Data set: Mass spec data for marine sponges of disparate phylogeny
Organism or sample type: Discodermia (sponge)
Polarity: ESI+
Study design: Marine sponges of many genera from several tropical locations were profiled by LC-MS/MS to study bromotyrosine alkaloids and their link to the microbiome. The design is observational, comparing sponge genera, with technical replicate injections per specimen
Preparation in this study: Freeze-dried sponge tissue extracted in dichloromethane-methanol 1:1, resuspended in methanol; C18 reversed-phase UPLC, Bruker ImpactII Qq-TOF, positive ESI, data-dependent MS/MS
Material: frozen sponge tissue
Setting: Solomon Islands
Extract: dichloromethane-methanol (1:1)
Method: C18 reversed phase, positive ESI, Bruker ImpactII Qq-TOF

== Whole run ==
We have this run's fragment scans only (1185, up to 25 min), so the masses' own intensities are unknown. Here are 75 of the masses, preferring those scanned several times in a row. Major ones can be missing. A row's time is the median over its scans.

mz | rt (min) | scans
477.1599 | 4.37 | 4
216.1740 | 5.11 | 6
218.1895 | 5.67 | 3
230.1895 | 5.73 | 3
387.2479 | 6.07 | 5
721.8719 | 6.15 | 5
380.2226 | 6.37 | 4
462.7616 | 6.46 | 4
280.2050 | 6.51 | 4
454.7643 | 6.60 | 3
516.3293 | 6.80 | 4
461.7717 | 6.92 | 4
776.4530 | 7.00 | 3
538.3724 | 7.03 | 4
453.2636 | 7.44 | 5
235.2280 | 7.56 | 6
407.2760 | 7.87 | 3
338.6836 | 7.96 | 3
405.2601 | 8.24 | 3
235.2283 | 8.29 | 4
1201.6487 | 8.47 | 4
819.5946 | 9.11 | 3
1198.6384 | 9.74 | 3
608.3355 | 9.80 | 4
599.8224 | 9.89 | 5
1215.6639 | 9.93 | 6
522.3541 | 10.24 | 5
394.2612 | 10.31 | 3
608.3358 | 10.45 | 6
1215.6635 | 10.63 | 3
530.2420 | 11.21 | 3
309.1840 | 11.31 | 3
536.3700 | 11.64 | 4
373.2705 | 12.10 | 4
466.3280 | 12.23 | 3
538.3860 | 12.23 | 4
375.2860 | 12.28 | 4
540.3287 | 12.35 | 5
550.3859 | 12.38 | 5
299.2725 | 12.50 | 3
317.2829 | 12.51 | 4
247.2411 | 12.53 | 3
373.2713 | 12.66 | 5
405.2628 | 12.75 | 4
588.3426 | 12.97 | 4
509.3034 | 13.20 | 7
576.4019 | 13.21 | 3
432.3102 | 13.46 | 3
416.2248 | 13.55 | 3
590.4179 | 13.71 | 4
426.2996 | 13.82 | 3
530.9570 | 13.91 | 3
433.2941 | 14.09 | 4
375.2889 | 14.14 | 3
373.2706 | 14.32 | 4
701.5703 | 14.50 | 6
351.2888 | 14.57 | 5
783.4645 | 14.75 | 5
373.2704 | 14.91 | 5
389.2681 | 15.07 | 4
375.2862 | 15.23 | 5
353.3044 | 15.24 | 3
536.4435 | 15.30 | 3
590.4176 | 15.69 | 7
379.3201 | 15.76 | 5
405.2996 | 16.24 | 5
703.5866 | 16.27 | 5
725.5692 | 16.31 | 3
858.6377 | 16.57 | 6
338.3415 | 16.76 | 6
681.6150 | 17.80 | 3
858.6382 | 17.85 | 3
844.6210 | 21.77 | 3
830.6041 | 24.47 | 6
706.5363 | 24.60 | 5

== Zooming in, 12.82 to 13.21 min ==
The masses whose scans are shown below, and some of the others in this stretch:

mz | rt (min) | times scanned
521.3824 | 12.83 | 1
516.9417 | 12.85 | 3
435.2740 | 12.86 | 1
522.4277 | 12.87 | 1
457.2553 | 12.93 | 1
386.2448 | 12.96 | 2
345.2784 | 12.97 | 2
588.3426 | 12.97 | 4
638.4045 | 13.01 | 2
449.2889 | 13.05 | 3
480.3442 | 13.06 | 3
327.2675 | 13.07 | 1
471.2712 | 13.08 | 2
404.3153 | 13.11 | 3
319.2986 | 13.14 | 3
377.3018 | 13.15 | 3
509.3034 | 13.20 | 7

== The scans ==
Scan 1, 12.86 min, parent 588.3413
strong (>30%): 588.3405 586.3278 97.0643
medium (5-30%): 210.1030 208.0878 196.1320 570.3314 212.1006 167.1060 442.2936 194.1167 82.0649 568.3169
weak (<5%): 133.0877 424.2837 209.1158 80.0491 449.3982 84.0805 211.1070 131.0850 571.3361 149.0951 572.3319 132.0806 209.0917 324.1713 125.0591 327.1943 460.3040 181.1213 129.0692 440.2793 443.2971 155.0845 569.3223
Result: Mass differences fit H2O to 570.3314. Low-mass fragments fit 97.0643 C6H9O+, 82.0649 C5H8N+, 80.0491 C5H6N+. Formula: undetermined. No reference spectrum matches.

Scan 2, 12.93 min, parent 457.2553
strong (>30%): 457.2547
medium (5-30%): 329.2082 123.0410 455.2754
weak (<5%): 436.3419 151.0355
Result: C25H38NaO6+; most likely C25H38O6 as [M+Na]+. No structure assigned. Confidence 0.90.
Peaks: 123.0410 C5H8NaO2+; 151.0355 C6H8NaO3+; 329.2082 C19H30NaO3+; 457.2547 C25H38NaO6+ precursor

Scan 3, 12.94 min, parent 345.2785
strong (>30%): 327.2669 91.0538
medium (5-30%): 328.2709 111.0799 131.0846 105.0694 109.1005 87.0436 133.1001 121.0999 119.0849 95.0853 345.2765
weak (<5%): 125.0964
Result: Composition C23H37O2+; not identified further. Confidence 0.99.
Peaks: 87.0436 C4H7O2+; 91.0538 C7H7+; 95.0853 C7H11+; 105.0694 C8H9+; 109.1005 C8H13+; 111.0799 C7H11O+; 119.0849 C9H11+; 121.0999 C9H13+; 125.0964 C8H13O+; 131.0846 C10H11+; 133.1001 C10H13+; 327.2669 C23H35O+ loss of H2O; 345.2765 C23H37O2+ precursor

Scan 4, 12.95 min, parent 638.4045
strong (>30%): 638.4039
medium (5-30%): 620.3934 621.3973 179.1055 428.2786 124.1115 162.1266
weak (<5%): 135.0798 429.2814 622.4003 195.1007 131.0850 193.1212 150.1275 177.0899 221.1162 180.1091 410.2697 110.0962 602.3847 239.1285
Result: Best ion formula, uncertain: C38H56NO7+. Confidence 0.66.
Peaks: 110.0962 C7H12N+; 124.1115 C8H14N+; 131.0850 C10H11+; 135.0798 C9H11O+; 150.1275 C10H16N+; 162.1266 C11H16N+; 177.0899 C11H13O2+; 179.1055 C11H15O2+; 193.1212 C12H17O2+; 195.1007 C11H15O3+; 221.1162 C13H17O3+; 428.2786 C26H38NO4+; 620.3934 C38H54NO6+ loss of H2O; 638.4039 C38H56NO7+ precursor

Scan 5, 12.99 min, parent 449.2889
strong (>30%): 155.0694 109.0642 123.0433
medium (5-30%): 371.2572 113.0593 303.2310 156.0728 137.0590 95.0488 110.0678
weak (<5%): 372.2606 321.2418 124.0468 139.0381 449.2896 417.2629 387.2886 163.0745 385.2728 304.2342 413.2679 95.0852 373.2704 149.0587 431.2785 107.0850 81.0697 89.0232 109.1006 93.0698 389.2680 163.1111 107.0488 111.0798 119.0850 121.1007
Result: Best ion formula, uncertain: C26H41O6+. Confidence 0.76.
Peaks: 95.0488 C6H7O+; 109.0642 C7H9O+; 113.0593 C6H9O2+; 123.0433 C7H7O2+; 137.0590 C8H9O2+; 155.0694 C8H11O3+; 303.2310 C20H31O2+; 321.2418 C20H33O3+; 371.2572 C24H35O3+ loss of C2H6O3; 449.2896 C26H41O6+ precursor

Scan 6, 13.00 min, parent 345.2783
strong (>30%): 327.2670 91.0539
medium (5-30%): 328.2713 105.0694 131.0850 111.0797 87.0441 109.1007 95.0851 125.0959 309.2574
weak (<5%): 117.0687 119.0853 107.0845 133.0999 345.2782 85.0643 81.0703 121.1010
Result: Composition C23H37O2+; not identified further. Confidence 0.99.
Peaks: 87.0441 C4H7O2+; 91.0539 C7H7+; 95.0851 C7H11+; 105.0694 C8H9+; 107.0845 C8H11+; 109.1007 C8H13+; 111.0797 C7H11O+; 117.0687 C9H9+; 119.0853 C9H11+; 125.0959 C8H13O+; 131.0850 C10H11+; 133.0999 C10H13+; 309.2574 C23H33+ loss of 2 H2O; 327.2670 C23H35O+ loss of H2O; 345.2782 C23H37O2+ precursor

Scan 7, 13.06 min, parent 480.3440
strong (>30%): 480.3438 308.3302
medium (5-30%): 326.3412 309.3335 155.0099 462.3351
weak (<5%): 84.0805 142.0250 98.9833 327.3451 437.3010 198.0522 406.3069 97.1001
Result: Probably LPE O-19:1, C24H50NO6P, as [M+H]+. Confidence 0.85.
Peaks: 84.0805 C5H10N+; 98.9833 H4O4P+; 142.0250 C2H9NO4P+; 155.0099 C3H8O5P+; 308.3302 C21H42N+; 326.3412 C21H44NO+; 437.3010 C22H46O6P+ loss of C2H5N; 480.3438 C24H51NO6P+ precursor

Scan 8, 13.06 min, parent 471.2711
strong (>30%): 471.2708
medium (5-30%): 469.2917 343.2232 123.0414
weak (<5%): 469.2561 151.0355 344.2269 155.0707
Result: C26H40NaO6+; most likely C26H40O6 as [M+Na]+. No structure assigned.

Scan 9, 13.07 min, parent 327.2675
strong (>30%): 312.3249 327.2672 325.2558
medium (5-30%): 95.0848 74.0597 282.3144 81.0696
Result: Low-mass fragments fit 95.0848 C7H11+, 81.0696 C6H9+, 74.0597 C3H8NO+. Formula: undetermined. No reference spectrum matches.

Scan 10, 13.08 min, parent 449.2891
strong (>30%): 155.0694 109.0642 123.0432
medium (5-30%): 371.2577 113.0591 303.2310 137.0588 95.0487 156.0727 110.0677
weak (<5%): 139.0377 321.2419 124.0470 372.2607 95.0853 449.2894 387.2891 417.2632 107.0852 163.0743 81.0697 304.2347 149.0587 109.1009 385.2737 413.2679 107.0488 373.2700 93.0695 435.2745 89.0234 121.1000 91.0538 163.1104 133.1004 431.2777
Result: Appears at about the same time as scan 8, and together they fit one molecule, C26H40O6, as [M+Na]+ there and [M+H]+ here. That would make the ion C26H41O6+.
Peaks: 95.0487 C6H7O+; 109.0642 C7H9O+; 113.0591 C6H9O2+; 123.0432 C7H7O2+; 137.0588 C8H9O2+; 139.0377 C7H7O3+; 155.0694 C8H11O3+; 303.2310 C20H31O2+; 321.2419 C20H33O3+; 371.2577 C24H35O3+ loss of C2H6O3; 449.2894 C26H41O6+ precursor

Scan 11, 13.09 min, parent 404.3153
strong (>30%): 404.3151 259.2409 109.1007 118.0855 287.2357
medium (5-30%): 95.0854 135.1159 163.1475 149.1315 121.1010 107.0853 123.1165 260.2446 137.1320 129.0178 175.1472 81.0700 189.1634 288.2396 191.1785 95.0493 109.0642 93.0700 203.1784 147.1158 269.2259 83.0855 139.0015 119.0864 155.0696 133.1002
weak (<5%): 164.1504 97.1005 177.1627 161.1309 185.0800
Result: C25H42NO3+; most likely C25H41NO3 as [M+H]+. No structure assigned. Confidence 0.89. Class: Prenol lipids.
Peaks: 81.0700 C6H9+; 83.0855 C6H11+; 93.0700 C7H9+; 95.0493 C6H7O+; 95.0854 C7H11+; 97.1005 C7H13+; 107.0853 C8H11+; 109.0642 C7H9O+; 109.1007 C8H13+; 118.0855 C5H12NO2+; 121.1010 C9H13+; 123.1165 C9H15+; 133.1002 C10H13+; 135.1159 C10H15+; 137.1320 C10H17+; 147.1158 C11H15+; 149.1315 C11H17+; 155.0696 C8H11O3+; 161.1309 C12H17+; 163.1475 C12H19+; 175.1472 C13H19+; 177.1627 C13H21+; 189.1634 C14H21+; 191.1785 C14H23+; 203.1784 C15H23+; 259.2409 C19H31+; 269.2259 C20H29+; 287.2357 C20H31O+; 404.3151 C25H42NO3+ precursor

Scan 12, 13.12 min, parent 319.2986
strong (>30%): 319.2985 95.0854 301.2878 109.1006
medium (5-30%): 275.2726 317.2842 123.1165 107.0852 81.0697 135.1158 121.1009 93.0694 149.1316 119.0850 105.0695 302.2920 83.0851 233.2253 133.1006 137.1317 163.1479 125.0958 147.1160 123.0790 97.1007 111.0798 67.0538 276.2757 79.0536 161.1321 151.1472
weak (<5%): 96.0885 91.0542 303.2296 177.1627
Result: Composition C22H39O+; not identified further. Confidence 1.00.
Peaks: 67.0538 C5H7+; 79.0536 C6H7+; 81.0697 C6H9+; 83.0851 C6H11+; 91.0542 C7H7+; 93.0694 C7H9+; 95.0854 C7H11+; 97.1007 C7H13+; 105.0695 C8H9+; 107.0852 C8H11+; 109.1006 C8H13+; 111.0798 C7H11O+; 119.0850 C9H11+; 121.1009 C9H13+; 123.0790 C8H11O+; 123.1165 C9H15+; 125.0958 C8H13O+; 133.1006 C10H13+; 135.1158 C10H15+; 137.1317 C10H17+; 147.1160 C11H15+; 149.1316 C11H17+; 151.1472 C11H19+; 161.1321 C12H17+; 163.1479 C12H19+; 177.1627 C13H21+; 233.2253 C17H29+ loss of C5H10O; 275.2726 C20H35+ loss of C2H4O; 301.2878 C22H37+ loss of H2O; 319.2985 C22H39O+ precursor

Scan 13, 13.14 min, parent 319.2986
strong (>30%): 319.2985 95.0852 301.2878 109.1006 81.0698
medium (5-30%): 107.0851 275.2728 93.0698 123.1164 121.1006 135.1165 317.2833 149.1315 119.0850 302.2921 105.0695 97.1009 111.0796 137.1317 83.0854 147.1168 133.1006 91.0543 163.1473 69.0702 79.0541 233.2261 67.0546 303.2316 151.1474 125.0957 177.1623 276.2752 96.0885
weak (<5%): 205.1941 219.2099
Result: C22H39O+; most likely C22H40O2 as [M+H-H2O]+. No structure assigned. Confidence 0.80.
Peaks: 67.0546 C5H7+; 69.0702 C5H9+; 79.0541 C6H7+; 81.0698 C6H9+; 83.0854 C6H11+; 91.0543 C7H7+; 93.0698 C7H9+; 95.0852 C7H11+; 97.1009 C7H13+; 105.0695 C8H9+; 107.0851 C8H11+; 109.1006 C8H13+; 111.0796 C7H11O+; 119.0850 C9H11+; 121.1006 C9H13+; 123.1164 C9H15+; 125.0957 C8H13O+; 133.1006 C10H13+; 135.1165 C10H15+; 137.1317 C10H17+; 147.1168 C11H15+; 149.1315 C11H17+; 151.1474 C11H19+; 163.1473 C12H19+; 177.1623 C13H21+; 205.1941 C15H25+; 219.2099 C16H27+; 233.2261 C17H29+ loss of C5H10O; 275.2728 C20H35+ loss of C2H4O; 301.2878 C22H37+ loss of H2O; 319.2985 C22H39O+ precursor

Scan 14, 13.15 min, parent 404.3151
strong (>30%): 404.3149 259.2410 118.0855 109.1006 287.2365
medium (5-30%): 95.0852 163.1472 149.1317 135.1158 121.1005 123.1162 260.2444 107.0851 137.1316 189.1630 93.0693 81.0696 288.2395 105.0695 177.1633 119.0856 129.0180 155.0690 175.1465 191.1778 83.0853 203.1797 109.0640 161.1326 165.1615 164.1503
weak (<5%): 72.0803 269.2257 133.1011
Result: C25H42NO3+; most likely C25H41NO3 as [M+H]+. No structure assigned. Confidence 0.89.
Peaks: 72.0803 C4H10N+; 81.0696 C6H9+; 83.0853 C6H11+; 93.0693 C7H9+; 95.0852 C7H11+; 105.0695 C8H9+; 107.0851 C8H11+; 109.0640 C7H9O+; 109.1006 C8H13+; 118.0855 C5H12NO2+; 119.0856 C9H11+; 121.1005 C9H13+; 123.1162 C9H15+; 133.1011 C10H13+; 135.1158 C10H15+; 137.1316 C10H17+; 149.1317 C11H17+; 155.0690 C8H11O3+; 161.1326 C12H17+; 163.1472 C12H19+; 175.1465 C13H19+; 177.1633 C13H21+; 189.1630 C14H21+; 191.1778 C14H23+; 259.2410 C19H31+; 269.2257 C20H29+; 287.2365 C20H31O+; 404.3149 C25H42NO3+ precursor

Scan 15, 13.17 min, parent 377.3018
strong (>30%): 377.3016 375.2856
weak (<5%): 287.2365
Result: Best ion formula, uncertain: C22H42NaO3+.

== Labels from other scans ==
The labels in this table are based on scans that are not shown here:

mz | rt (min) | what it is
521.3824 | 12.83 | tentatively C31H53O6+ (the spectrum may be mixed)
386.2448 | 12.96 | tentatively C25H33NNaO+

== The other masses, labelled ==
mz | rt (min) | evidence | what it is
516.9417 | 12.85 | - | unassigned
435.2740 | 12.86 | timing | probably [M+H]+ of the molecule that gives 457.2553 (C25H38O6)
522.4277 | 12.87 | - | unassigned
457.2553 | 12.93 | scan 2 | probably C25H38O6 [M+Na]+
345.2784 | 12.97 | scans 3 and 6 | C23H37O2+
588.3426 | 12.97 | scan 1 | unassigned
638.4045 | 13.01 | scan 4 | tentatively C38H56NO7+
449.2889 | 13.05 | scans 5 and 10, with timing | probably [M+H]+ of the molecule that gives 471.2712 (C26H40O6)
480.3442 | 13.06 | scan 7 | likely LPE O-19:1, C24H50NO6P [M+H]+
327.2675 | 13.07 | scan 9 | unassigned
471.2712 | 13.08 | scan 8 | probably C26H40O6 [M+Na]+
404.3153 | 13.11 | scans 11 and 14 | probably C25H41NO3 [M+H]+
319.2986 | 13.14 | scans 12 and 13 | probably C22H40O2 [M+H-H2O]+
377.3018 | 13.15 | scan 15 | tentatively C22H42NaO3+
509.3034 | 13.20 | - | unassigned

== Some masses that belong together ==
- At 12.93 min, 2 masses probably come from one molecule, C25H38O6: 457.2553 [M+Na]+ and 435.2740 [M+H]+.
- At 13.08 min, 2 masses probably come from one molecule, C26H40O6: 471.2712 [M+Na]+ and 449.2889 [M+H]+.